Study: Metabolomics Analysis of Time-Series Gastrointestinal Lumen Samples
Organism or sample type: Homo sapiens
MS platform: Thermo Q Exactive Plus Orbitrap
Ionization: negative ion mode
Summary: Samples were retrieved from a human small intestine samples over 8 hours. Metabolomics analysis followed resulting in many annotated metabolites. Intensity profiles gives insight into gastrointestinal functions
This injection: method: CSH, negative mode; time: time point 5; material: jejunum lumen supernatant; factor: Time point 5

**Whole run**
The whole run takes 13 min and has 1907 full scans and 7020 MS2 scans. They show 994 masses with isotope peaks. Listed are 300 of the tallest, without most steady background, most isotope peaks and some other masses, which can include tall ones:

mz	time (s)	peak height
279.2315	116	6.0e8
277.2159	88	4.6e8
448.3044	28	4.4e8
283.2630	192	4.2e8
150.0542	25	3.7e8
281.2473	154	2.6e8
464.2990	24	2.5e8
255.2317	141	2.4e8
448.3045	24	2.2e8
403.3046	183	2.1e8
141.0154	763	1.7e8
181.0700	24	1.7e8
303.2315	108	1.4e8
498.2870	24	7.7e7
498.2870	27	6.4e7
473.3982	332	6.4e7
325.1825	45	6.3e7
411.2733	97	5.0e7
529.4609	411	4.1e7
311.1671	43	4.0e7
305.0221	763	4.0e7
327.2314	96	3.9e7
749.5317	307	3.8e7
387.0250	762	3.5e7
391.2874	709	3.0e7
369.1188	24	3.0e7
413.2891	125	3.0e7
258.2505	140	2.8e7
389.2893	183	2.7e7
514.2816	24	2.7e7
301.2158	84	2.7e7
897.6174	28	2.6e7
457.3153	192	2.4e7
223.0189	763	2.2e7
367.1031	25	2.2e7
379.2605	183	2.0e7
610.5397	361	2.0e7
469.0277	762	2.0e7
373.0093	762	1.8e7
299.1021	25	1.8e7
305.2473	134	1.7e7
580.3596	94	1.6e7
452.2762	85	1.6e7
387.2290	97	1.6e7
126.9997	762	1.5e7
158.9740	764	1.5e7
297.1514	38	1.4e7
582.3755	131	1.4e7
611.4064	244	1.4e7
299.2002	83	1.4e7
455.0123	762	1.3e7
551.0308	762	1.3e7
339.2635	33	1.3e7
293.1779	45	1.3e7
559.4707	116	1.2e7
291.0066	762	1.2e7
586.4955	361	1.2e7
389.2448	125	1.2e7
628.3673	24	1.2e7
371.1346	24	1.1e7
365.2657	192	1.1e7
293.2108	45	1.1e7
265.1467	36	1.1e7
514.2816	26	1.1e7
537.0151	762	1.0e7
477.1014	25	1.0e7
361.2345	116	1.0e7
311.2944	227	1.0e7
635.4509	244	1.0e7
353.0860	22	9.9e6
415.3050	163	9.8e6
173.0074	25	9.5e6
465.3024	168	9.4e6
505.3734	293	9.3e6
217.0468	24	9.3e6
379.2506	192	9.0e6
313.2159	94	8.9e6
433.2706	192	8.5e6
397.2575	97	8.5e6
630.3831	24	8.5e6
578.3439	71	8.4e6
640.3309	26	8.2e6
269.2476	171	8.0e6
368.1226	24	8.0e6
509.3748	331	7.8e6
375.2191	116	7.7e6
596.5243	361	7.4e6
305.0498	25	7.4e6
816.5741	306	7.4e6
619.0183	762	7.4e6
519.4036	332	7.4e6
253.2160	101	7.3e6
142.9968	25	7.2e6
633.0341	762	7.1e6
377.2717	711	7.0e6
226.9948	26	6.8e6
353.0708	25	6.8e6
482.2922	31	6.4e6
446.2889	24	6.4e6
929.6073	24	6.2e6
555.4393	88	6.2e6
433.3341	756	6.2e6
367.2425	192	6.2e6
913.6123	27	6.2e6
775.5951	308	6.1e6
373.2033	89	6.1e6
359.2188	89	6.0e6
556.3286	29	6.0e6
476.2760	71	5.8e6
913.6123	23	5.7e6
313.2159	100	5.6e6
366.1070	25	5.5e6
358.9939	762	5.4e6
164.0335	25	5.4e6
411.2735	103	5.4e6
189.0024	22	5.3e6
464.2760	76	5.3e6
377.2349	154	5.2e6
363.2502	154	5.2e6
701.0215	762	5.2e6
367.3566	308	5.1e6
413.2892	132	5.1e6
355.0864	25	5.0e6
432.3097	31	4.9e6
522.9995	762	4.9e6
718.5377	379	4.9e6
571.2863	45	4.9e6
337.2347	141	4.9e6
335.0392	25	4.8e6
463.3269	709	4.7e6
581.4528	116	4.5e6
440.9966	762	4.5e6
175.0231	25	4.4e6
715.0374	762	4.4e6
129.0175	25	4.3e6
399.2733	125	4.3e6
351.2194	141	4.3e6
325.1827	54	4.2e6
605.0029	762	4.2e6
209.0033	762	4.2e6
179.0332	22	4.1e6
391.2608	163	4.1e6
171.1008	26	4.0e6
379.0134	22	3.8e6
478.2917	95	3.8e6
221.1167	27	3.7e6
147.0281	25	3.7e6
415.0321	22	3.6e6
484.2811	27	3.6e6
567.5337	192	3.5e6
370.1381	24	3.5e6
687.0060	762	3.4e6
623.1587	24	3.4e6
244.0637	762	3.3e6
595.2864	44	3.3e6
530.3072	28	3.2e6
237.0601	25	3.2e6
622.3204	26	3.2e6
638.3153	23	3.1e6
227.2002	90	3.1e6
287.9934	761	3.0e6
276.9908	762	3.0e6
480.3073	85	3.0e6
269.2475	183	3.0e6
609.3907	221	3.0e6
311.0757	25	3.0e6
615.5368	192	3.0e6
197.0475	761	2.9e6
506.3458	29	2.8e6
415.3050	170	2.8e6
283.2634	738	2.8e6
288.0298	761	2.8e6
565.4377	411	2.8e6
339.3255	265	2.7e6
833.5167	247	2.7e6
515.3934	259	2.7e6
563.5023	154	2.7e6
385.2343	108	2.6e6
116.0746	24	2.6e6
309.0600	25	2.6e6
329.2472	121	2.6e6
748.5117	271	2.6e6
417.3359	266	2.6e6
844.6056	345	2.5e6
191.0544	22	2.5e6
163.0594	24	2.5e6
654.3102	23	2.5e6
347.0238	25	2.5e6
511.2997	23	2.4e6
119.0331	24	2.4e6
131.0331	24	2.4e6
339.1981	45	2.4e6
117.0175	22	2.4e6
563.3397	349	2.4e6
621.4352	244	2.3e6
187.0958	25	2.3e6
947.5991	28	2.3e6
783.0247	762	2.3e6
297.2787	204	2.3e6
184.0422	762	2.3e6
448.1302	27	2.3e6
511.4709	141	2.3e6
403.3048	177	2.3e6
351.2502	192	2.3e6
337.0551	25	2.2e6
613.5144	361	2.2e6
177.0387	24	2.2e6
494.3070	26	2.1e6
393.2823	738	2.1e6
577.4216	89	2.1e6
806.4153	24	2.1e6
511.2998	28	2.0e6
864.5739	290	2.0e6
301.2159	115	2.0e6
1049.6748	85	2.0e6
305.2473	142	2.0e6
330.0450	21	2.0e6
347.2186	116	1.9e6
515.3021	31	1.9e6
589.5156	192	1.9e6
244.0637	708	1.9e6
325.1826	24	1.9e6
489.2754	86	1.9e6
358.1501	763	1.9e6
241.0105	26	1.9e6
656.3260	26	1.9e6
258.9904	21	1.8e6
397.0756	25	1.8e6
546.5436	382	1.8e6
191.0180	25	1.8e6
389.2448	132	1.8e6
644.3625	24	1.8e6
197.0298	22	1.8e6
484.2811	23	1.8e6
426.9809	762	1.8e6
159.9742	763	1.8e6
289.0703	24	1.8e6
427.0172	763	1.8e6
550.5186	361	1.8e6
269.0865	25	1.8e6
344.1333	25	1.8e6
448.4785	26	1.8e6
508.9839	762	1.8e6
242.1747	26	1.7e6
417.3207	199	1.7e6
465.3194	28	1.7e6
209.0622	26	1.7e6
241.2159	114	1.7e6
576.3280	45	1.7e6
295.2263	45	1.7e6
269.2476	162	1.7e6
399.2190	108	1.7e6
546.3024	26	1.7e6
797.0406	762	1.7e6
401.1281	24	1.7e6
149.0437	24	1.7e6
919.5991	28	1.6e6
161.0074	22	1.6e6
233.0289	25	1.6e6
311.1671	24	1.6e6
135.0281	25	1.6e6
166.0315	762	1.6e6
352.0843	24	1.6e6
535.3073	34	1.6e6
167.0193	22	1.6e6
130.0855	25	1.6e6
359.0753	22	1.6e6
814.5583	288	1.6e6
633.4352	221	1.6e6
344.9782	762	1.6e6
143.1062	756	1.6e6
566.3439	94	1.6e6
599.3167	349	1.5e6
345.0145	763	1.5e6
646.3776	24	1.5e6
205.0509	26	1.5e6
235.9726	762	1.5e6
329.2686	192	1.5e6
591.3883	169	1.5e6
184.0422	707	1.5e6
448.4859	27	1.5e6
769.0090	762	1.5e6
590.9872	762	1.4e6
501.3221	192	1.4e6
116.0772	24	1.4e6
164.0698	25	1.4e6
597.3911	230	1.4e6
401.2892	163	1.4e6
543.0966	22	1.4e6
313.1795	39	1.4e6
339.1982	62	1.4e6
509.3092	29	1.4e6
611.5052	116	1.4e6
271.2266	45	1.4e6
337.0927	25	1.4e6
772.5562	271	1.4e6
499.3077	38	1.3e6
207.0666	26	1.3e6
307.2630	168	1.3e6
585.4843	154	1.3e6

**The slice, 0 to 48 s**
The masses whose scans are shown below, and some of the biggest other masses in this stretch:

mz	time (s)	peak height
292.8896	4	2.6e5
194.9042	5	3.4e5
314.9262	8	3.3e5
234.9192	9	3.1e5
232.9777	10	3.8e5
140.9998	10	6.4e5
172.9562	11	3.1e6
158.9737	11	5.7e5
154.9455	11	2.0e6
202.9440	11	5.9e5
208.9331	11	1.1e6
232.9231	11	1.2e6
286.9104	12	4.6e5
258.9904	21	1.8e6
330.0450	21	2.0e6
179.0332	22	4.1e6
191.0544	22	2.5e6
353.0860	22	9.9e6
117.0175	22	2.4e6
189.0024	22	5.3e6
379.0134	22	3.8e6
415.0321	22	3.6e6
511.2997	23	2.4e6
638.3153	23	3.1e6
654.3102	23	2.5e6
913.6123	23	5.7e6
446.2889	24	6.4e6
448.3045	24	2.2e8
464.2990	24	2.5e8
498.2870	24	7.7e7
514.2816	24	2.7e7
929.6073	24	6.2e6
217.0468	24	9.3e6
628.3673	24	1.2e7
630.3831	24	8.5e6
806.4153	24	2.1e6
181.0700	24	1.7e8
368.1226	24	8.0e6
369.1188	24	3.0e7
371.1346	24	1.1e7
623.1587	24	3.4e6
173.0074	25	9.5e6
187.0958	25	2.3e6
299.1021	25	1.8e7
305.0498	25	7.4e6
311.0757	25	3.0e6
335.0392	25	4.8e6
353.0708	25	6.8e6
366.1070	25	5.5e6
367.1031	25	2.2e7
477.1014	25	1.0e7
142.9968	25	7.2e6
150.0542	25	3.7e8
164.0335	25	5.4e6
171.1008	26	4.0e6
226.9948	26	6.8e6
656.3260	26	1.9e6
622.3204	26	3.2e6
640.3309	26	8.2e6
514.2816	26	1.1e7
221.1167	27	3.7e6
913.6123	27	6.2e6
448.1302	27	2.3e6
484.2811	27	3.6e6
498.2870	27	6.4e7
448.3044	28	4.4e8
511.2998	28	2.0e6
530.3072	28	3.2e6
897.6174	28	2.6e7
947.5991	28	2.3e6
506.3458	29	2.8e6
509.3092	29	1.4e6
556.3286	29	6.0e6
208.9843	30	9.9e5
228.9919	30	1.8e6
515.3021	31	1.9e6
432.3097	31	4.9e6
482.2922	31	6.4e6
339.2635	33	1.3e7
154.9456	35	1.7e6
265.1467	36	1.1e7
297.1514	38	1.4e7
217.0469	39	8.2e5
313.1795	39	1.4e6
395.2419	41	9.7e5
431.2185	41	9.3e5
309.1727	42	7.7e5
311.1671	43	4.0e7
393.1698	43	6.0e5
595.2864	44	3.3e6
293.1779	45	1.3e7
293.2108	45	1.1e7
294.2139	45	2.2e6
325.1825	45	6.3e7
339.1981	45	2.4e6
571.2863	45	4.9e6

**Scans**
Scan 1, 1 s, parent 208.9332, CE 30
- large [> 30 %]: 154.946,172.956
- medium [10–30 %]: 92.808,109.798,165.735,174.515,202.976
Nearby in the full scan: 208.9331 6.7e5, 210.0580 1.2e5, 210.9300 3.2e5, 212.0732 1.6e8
Ion formula probably C7H4Cl3O-. (p = 0.86).
Peaks:
  172.956 = C7H3Cl2O- (loss of HCl)

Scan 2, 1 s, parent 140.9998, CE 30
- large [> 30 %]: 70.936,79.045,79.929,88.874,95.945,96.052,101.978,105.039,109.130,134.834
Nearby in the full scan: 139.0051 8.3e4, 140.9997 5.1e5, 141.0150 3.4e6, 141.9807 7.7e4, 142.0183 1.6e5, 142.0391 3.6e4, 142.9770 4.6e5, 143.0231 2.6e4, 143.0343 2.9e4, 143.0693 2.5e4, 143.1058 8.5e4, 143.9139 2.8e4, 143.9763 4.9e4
Reads as inorganic or metal-containing ion. (p = 0.65) The spectrum may be mixed.

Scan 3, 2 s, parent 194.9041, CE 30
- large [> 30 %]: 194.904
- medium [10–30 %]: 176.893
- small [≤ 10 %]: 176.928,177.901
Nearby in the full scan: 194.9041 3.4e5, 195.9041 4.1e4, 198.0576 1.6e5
Reads as inorganic or metal-containing ion. (p = 0.80)

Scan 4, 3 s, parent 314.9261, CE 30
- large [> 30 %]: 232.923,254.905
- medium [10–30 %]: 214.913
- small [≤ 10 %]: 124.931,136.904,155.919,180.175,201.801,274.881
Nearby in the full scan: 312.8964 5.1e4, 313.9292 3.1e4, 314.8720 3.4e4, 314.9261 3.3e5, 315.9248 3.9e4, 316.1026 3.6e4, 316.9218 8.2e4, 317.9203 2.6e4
Reads as inorganic or metal-containing ion. (p = 0.80)

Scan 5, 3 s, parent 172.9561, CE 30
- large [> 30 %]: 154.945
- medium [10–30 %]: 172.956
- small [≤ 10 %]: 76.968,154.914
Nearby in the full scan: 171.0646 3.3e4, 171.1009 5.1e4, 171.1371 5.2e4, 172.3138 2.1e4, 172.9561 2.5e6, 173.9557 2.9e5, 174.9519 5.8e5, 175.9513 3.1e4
Composition C7H3Cl2O-; not identified further. Possibly formed in the source. (p = 0.96)

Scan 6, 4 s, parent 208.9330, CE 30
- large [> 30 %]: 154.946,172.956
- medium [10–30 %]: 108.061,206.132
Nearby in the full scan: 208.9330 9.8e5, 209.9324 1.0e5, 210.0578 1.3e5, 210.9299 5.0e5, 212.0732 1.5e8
Ion C7H4Cl3O-, likely [M-H]- of C7H5Cl3O; structure open. (p = 0.90).
Peaks:
  172.956 = C7H3Cl2O- (loss of HCl)

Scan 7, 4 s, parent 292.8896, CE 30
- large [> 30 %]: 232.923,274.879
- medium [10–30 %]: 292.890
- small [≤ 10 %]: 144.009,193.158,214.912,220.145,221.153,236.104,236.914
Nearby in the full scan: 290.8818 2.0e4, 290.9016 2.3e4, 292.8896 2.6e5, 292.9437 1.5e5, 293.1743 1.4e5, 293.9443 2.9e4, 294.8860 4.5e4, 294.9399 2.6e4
Reads as inorganic or metal-containing ion. (p = 0.80) The spectrum may be mixed.

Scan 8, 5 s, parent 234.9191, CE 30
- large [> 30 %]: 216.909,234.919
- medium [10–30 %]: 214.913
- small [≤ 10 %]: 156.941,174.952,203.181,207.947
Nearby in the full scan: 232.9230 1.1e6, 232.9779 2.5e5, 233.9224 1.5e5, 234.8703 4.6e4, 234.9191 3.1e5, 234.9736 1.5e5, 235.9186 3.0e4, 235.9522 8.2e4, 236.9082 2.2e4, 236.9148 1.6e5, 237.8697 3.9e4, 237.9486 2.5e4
Losses from the precursor: H2O to 216.909, HF to 214.913.

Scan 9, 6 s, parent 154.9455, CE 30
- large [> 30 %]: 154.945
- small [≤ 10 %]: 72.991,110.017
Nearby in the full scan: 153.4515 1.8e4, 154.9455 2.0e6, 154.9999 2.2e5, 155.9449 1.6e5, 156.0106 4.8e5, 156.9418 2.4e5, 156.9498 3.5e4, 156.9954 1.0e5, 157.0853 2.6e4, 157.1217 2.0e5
Ion formula probably C7HCl2-. Possibly formed in the source.

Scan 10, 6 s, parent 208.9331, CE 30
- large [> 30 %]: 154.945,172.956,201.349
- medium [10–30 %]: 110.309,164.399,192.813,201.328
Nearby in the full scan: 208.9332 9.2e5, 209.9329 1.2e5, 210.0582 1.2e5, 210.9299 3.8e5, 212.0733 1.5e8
Ion C7H4Cl3O-, likely [M-H]- of C7H5Cl3O; structure open. (p = 0.89).
Peaks:
  172.956 = C7H3Cl2O- (loss of HCl)

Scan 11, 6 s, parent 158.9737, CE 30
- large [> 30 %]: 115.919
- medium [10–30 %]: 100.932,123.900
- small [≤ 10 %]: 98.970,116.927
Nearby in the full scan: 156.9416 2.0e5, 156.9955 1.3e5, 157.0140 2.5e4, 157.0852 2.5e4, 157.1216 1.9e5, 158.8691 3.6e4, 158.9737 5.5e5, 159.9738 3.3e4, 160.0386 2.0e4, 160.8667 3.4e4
Reads as inorganic or metal-containing ion. (p = 0.80)

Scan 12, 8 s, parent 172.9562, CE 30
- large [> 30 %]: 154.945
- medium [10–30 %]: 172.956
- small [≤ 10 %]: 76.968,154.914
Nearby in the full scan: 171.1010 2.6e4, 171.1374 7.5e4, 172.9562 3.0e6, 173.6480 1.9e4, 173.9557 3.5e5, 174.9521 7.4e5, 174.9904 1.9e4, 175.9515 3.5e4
Composition C7H3Cl2O-; not identified further. Possibly formed in the source. (p = 0.95)

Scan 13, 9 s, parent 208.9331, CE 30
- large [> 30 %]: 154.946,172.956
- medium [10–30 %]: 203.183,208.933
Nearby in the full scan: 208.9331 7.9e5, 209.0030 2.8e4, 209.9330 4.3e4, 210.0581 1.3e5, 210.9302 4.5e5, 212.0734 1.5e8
Composition C7H4Cl3O-; not identified further. (p = 0.97).
Peaks:
  172.956 = C7H3Cl2O- (loss of HCl)
  208.933 = precursor

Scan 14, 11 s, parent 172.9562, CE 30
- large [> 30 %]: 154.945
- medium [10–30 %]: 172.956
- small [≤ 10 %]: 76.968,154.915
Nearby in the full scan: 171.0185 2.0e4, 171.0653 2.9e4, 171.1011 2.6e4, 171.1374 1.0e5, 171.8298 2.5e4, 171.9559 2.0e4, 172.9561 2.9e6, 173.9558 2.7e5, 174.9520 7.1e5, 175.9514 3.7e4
Composition C7H3Cl2O-; not identified further. Possibly formed in the source. (p = 0.95)

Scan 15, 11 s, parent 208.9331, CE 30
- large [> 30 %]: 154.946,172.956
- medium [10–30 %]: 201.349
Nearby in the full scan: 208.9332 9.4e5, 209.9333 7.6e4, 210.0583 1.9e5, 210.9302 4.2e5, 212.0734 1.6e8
Composition C7H4Cl3O-; not identified further. A better scan would help confirm this. (p = 0.95).
Peaks:
  172.956 = C7H3Cl2O- (loss of HCl)

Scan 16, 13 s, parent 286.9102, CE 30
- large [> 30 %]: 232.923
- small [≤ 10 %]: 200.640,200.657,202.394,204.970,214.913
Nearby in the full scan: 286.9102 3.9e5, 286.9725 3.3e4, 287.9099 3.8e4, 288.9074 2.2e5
Reads as metal adduct ion. (p = 0.62)

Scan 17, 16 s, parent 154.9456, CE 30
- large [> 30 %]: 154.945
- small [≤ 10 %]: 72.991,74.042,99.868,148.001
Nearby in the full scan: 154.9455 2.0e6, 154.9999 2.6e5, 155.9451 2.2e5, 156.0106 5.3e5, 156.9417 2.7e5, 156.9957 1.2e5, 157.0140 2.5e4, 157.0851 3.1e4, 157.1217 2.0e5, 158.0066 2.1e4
Ion formula probably C7HCl2-. Possibly formed in the source.

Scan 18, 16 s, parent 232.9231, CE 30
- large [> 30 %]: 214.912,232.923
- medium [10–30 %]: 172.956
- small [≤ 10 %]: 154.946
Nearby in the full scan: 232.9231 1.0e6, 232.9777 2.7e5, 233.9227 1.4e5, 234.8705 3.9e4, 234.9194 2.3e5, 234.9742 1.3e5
Reads as inorganic or metal-containing ion. (p = 0.80)

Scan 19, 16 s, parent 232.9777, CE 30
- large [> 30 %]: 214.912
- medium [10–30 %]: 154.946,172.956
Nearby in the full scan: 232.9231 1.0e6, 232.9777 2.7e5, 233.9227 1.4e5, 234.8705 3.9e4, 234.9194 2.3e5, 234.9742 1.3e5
Reads as inorganic or metal-containing ion. (p = 0.80) The spectrum may be mixed.

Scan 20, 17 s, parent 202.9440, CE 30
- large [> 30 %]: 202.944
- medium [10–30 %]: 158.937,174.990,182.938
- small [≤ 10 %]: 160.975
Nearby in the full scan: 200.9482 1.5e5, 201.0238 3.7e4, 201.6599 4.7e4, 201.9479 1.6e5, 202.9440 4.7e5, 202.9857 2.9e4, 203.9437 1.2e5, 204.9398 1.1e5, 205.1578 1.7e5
Reads as inorganic or metal-containing ion. (p = 0.80)

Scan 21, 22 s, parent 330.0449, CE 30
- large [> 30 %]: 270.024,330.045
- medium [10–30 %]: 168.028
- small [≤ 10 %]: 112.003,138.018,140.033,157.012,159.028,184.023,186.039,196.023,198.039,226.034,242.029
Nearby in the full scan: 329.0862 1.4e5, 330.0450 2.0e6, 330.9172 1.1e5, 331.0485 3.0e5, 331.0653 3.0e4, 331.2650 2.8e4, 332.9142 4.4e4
Losses from the precursor: C2H4O2 to 270.024.

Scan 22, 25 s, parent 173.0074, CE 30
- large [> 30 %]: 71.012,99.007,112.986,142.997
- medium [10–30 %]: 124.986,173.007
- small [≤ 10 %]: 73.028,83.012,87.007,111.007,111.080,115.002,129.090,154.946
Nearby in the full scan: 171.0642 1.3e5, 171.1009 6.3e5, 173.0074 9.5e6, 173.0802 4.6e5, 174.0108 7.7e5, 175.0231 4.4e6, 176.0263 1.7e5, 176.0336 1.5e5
Losses from the precursor: CH2O to 142.997, C2H4O2 to 112.986, C2H2O3 to 99.007.

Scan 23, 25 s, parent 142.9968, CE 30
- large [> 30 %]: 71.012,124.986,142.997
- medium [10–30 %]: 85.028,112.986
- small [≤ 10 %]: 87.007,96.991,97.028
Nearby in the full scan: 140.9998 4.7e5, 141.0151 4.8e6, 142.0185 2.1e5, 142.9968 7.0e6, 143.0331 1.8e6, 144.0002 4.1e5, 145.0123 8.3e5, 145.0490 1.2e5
Losses from the precursor: H2O to 124.986, CH2O to 112.986, CH2O2 to 96.991.

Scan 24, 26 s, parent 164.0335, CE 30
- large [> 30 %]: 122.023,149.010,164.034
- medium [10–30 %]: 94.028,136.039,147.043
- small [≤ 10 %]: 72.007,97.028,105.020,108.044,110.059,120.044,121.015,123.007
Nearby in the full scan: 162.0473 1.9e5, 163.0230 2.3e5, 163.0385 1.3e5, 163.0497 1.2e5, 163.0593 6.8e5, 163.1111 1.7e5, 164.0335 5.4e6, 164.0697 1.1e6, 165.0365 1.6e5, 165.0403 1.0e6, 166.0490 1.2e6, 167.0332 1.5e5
Losses from the precursor: CO to 136.039, C2H2O to 122.023.

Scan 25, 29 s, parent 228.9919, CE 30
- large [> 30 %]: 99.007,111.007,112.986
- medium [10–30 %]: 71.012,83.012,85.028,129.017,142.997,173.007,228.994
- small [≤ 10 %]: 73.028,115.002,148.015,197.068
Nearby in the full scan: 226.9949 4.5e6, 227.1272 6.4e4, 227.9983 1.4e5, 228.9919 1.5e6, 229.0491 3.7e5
Likely magnesium adduct ion: MgC9H5N2O2S-. (p = 0.52)

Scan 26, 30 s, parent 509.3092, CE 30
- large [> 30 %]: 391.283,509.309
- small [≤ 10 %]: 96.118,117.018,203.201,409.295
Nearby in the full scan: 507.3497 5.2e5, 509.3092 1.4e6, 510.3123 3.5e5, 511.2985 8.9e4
Formula candidates: C28H45O8- 0.49; C22H46N4O7P- 0.11.

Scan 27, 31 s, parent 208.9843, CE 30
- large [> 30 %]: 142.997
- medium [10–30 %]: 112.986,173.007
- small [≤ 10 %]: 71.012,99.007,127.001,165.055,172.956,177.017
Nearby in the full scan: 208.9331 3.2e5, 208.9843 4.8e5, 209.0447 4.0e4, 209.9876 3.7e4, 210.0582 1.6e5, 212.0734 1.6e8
Ion formula probably C6H6ClO6-. This ion alone may not settle the call. Some main peaks are unassigned, so the spectrum may be mixed.

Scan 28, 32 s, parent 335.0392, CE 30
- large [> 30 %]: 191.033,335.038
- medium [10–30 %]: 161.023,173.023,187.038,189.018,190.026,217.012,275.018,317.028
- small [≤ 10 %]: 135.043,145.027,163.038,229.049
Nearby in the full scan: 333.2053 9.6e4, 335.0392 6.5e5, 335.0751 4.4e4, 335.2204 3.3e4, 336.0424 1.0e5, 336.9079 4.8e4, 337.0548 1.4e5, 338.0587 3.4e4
Composition C15H11O9-; not identified further. (p = 1.00).
Peaks:
  135.043 = C8H7O2-
  161.023 = C9H5O3-
  190.026 = C10H6O4-•
  191.033 = C10H7O4-
  275.018 = C13H7O7- (loss of C2H4O2)
  317.028 = C15H9O8- (loss of H2O)
  335.038 = precursor

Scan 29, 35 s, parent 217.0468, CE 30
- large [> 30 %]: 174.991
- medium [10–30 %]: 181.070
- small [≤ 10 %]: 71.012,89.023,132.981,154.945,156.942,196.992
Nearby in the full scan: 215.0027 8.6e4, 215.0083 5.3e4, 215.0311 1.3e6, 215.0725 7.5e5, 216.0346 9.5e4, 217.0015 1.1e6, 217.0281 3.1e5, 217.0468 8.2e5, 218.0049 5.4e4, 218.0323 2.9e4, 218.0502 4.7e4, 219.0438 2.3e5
Ion formula probably C6H14ClO6-. The spectrum may be mixed.

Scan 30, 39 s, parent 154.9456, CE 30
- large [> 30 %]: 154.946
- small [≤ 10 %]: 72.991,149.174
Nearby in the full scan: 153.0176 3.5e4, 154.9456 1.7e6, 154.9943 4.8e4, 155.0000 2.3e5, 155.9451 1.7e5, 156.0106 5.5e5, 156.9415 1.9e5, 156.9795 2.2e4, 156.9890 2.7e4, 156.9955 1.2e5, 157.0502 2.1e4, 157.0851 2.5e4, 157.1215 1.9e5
Ion formula probably C7HCl2-. Possibly formed in the source.

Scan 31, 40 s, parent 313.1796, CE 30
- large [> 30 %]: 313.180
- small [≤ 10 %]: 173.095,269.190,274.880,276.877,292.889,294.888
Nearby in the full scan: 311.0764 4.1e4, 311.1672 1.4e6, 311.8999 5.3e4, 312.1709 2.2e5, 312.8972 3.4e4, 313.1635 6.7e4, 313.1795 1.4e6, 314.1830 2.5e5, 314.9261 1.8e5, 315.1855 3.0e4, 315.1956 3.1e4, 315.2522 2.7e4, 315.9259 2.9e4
Formula candidates: C20H25O3- 0.36. Losses from the precursor: CO2 to 269.190.

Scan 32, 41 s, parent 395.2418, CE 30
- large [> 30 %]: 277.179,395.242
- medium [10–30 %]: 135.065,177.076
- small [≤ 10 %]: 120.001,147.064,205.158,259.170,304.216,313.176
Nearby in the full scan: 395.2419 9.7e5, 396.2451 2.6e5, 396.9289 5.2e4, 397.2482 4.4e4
Tentatively CC(C)(C)c1cc(CCC(=O)OCC(CO)(CO)CO)cc(C(C)(C)C)c1O (C22H36O6, [M-H]-). (p = 0.68).
Peaks:
  177.076 = C7H13O5-
  205.158 = C14H21O-
  259.170 = C17H23O2-
  277.179 = C17H25O3-
  395.242 = precursor
Possible structures for C22H36O6 [M-H]- (probability):
  CC(C)(C)c1cc(CCC(=O)OCC(CO)(CO)CO)cc(C(C)(C)C)c1O: 0.68
  other: 0.32

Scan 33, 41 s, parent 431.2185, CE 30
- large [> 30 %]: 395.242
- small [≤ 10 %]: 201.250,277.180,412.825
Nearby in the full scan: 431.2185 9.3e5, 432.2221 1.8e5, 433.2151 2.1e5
Elutes with scan 32, and the two masses fit one molecule, C22H36O6, as [M-H]- there and [M+Cl]- here. Tentatively CC(C)(C)c1cc(CCC(=O)OCC(CO)(CO)CO)cc(C(C)(C)C)c1O (C22H36O6, [M+Cl]-). This ion alone may not settle the call. (p = 0.62).
Peaks:
  277.180 = C17H25O3-
  395.242 = C22H35O6- (loss of HCl)

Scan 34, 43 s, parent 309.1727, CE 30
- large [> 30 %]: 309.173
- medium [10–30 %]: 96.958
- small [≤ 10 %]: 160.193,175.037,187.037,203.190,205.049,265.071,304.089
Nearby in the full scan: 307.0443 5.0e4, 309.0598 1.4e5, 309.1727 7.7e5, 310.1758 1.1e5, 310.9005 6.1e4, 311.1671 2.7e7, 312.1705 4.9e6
Ion formula probably C14H29O5S-. A better scan would help confirm this.

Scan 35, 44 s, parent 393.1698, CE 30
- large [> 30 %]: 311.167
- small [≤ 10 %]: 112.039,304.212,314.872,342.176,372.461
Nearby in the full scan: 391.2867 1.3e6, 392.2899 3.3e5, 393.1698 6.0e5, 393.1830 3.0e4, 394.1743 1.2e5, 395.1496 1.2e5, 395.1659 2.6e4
Ion formula probably C19H30NaO5S-. This ion alone may not settle the call. (p = 0.65).
Peaks:
  311.167 = C17H27O3S- (loss of C2H3NaO2)

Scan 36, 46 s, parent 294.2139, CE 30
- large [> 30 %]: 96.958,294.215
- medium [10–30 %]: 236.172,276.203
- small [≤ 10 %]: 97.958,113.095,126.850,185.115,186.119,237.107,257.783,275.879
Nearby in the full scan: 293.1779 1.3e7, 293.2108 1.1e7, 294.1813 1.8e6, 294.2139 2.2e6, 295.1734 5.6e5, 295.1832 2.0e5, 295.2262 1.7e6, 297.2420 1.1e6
Composition C18H29O3-; not identified further. The selected precursor is its M+1 isotope peak.

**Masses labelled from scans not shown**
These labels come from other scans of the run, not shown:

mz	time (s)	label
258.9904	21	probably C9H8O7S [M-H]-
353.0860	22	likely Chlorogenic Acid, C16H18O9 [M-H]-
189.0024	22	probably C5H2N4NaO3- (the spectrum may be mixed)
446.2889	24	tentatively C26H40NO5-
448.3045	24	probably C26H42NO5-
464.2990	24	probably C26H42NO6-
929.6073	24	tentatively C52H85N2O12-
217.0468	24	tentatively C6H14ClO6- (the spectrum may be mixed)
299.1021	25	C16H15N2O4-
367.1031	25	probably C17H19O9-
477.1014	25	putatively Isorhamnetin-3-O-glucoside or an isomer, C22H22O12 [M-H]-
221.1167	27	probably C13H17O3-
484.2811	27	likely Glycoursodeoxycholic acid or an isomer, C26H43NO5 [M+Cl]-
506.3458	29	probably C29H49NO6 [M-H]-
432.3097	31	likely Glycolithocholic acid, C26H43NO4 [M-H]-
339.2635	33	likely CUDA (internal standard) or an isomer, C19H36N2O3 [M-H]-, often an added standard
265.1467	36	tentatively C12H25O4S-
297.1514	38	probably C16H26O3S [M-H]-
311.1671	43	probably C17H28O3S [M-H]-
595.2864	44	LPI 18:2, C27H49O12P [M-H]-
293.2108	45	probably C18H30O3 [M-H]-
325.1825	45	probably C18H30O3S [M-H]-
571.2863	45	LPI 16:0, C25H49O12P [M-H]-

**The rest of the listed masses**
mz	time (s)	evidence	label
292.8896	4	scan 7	probably an inorganic or metal-containing ion
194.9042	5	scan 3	probably an inorganic or metal-containing ion
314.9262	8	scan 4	probably an inorganic or metal-containing ion
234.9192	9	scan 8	not assigned
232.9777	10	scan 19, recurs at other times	probably an inorganic or metal-containing ion (perhaps background, or a peak's tail)
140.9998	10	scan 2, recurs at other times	probably an inorganic or metal-containing ion (perhaps background, or a peak's tail)
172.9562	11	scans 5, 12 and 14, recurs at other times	probably C7H3Cl2O- (perhaps background, or a peak's tail)
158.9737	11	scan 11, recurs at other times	probably an inorganic or metal-containing ion (perhaps background, or a peak's tail)
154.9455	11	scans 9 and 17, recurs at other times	tentatively C7HCl2- (perhaps background, or a peak's tail)
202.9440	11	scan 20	probably an inorganic or metal-containing ion
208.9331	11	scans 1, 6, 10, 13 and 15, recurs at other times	probably C7H5Cl3O [M-H]- (perhaps background, or a peak's tail)
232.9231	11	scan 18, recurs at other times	probably an inorganic or metal-containing ion (perhaps background, or a peak's tail)
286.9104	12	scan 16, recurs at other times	probably a metal adduct ion (perhaps background, or a peak's tail)
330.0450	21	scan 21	not assigned
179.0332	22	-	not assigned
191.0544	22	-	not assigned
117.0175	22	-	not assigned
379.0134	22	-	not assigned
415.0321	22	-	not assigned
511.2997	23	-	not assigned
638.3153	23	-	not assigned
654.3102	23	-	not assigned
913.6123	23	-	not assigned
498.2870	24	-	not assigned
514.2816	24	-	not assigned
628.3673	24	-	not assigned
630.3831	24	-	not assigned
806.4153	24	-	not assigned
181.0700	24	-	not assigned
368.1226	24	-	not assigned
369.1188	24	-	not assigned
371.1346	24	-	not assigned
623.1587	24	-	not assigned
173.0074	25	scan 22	not assigned
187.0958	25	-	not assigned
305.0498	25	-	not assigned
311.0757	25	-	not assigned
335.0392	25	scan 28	C15H11O9-
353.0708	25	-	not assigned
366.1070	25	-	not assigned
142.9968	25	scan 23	not assigned
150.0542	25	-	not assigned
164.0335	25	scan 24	not assigned
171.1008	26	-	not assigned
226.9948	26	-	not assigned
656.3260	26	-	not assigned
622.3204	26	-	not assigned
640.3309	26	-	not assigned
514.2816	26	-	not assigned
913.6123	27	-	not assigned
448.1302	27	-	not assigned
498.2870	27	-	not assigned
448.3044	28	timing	probably [M-H]- of the molecule that gives 484.2811 (likely Glycoursodeoxycholic acid or an isomer)
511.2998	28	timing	probably [M+NO3]- of the molecule that gives 484.2811 (likely Glycoursodeoxycholic acid or an isomer)
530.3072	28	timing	probably [M-H+CH3COONa]- of the molecule that gives 484.2811 (likely Glycoursodeoxycholic acid or an isomer)
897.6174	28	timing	probably [2M-H]- of the molecule that gives 484.2811 (likely Glycoursodeoxycholic acid or an isomer)
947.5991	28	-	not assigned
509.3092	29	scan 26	not assigned
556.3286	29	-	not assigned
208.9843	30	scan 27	tentatively C6H6ClO6- (the spectrum may be mixed)
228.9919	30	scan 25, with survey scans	probably an isotope peak of 226.9949
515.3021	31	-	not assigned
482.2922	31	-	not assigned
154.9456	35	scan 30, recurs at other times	tentatively C7HCl2- (perhaps background, or a peak's tail)
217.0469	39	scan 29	tentatively C6H14ClO6- (the spectrum may be mixed)
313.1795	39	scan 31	not assigned
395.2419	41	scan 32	tentatively CC(C)(C)c1cc(CCC(=O)OCC(CO)(CO)CO)cc(C(C)(C)C)c1O, C22H36O6 [M-H]-, usually a lab contaminant
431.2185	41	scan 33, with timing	probably [M+Cl]- of the molecule that gives 395.2419 (C22H36O6), usually a lab contaminant
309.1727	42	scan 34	tentatively C14H29O5S-
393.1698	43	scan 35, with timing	probably [M-H+CH3COONa]- of the molecule that gives 311.1671 (C17H28O3S)
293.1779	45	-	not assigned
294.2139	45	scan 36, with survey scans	probably an isotope peak of 293.2108
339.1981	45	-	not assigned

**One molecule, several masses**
- At 27 s, 5 masses probably come from one molecule, likely Glycoursodeoxycholic acid or an isomer (C26H43NO5): 484.2811 [M+Cl]-, 448.3044 [M-H]-, 511.2998 [M+NO3]-, 530.3072 [M-H+CH3COONa]- and 897.6174 [2M-H]-.
- At 41 s, 2 masses probably come from one molecule, tentatively CC(C)(C)c1cc(CCC(=O)OCC(CO)(CO)CO)cc(C(C)(C)C)c1O (C22H36O6), usually a lab contaminant: 395.2419 [M-H]- and 431.2185 [M+Cl]-.
- At 43 s, 2 masses probably come from one molecule, C17H28O3S: 311.1671 [M-H]- and 393.1698 [M-H+CH3COONa]-.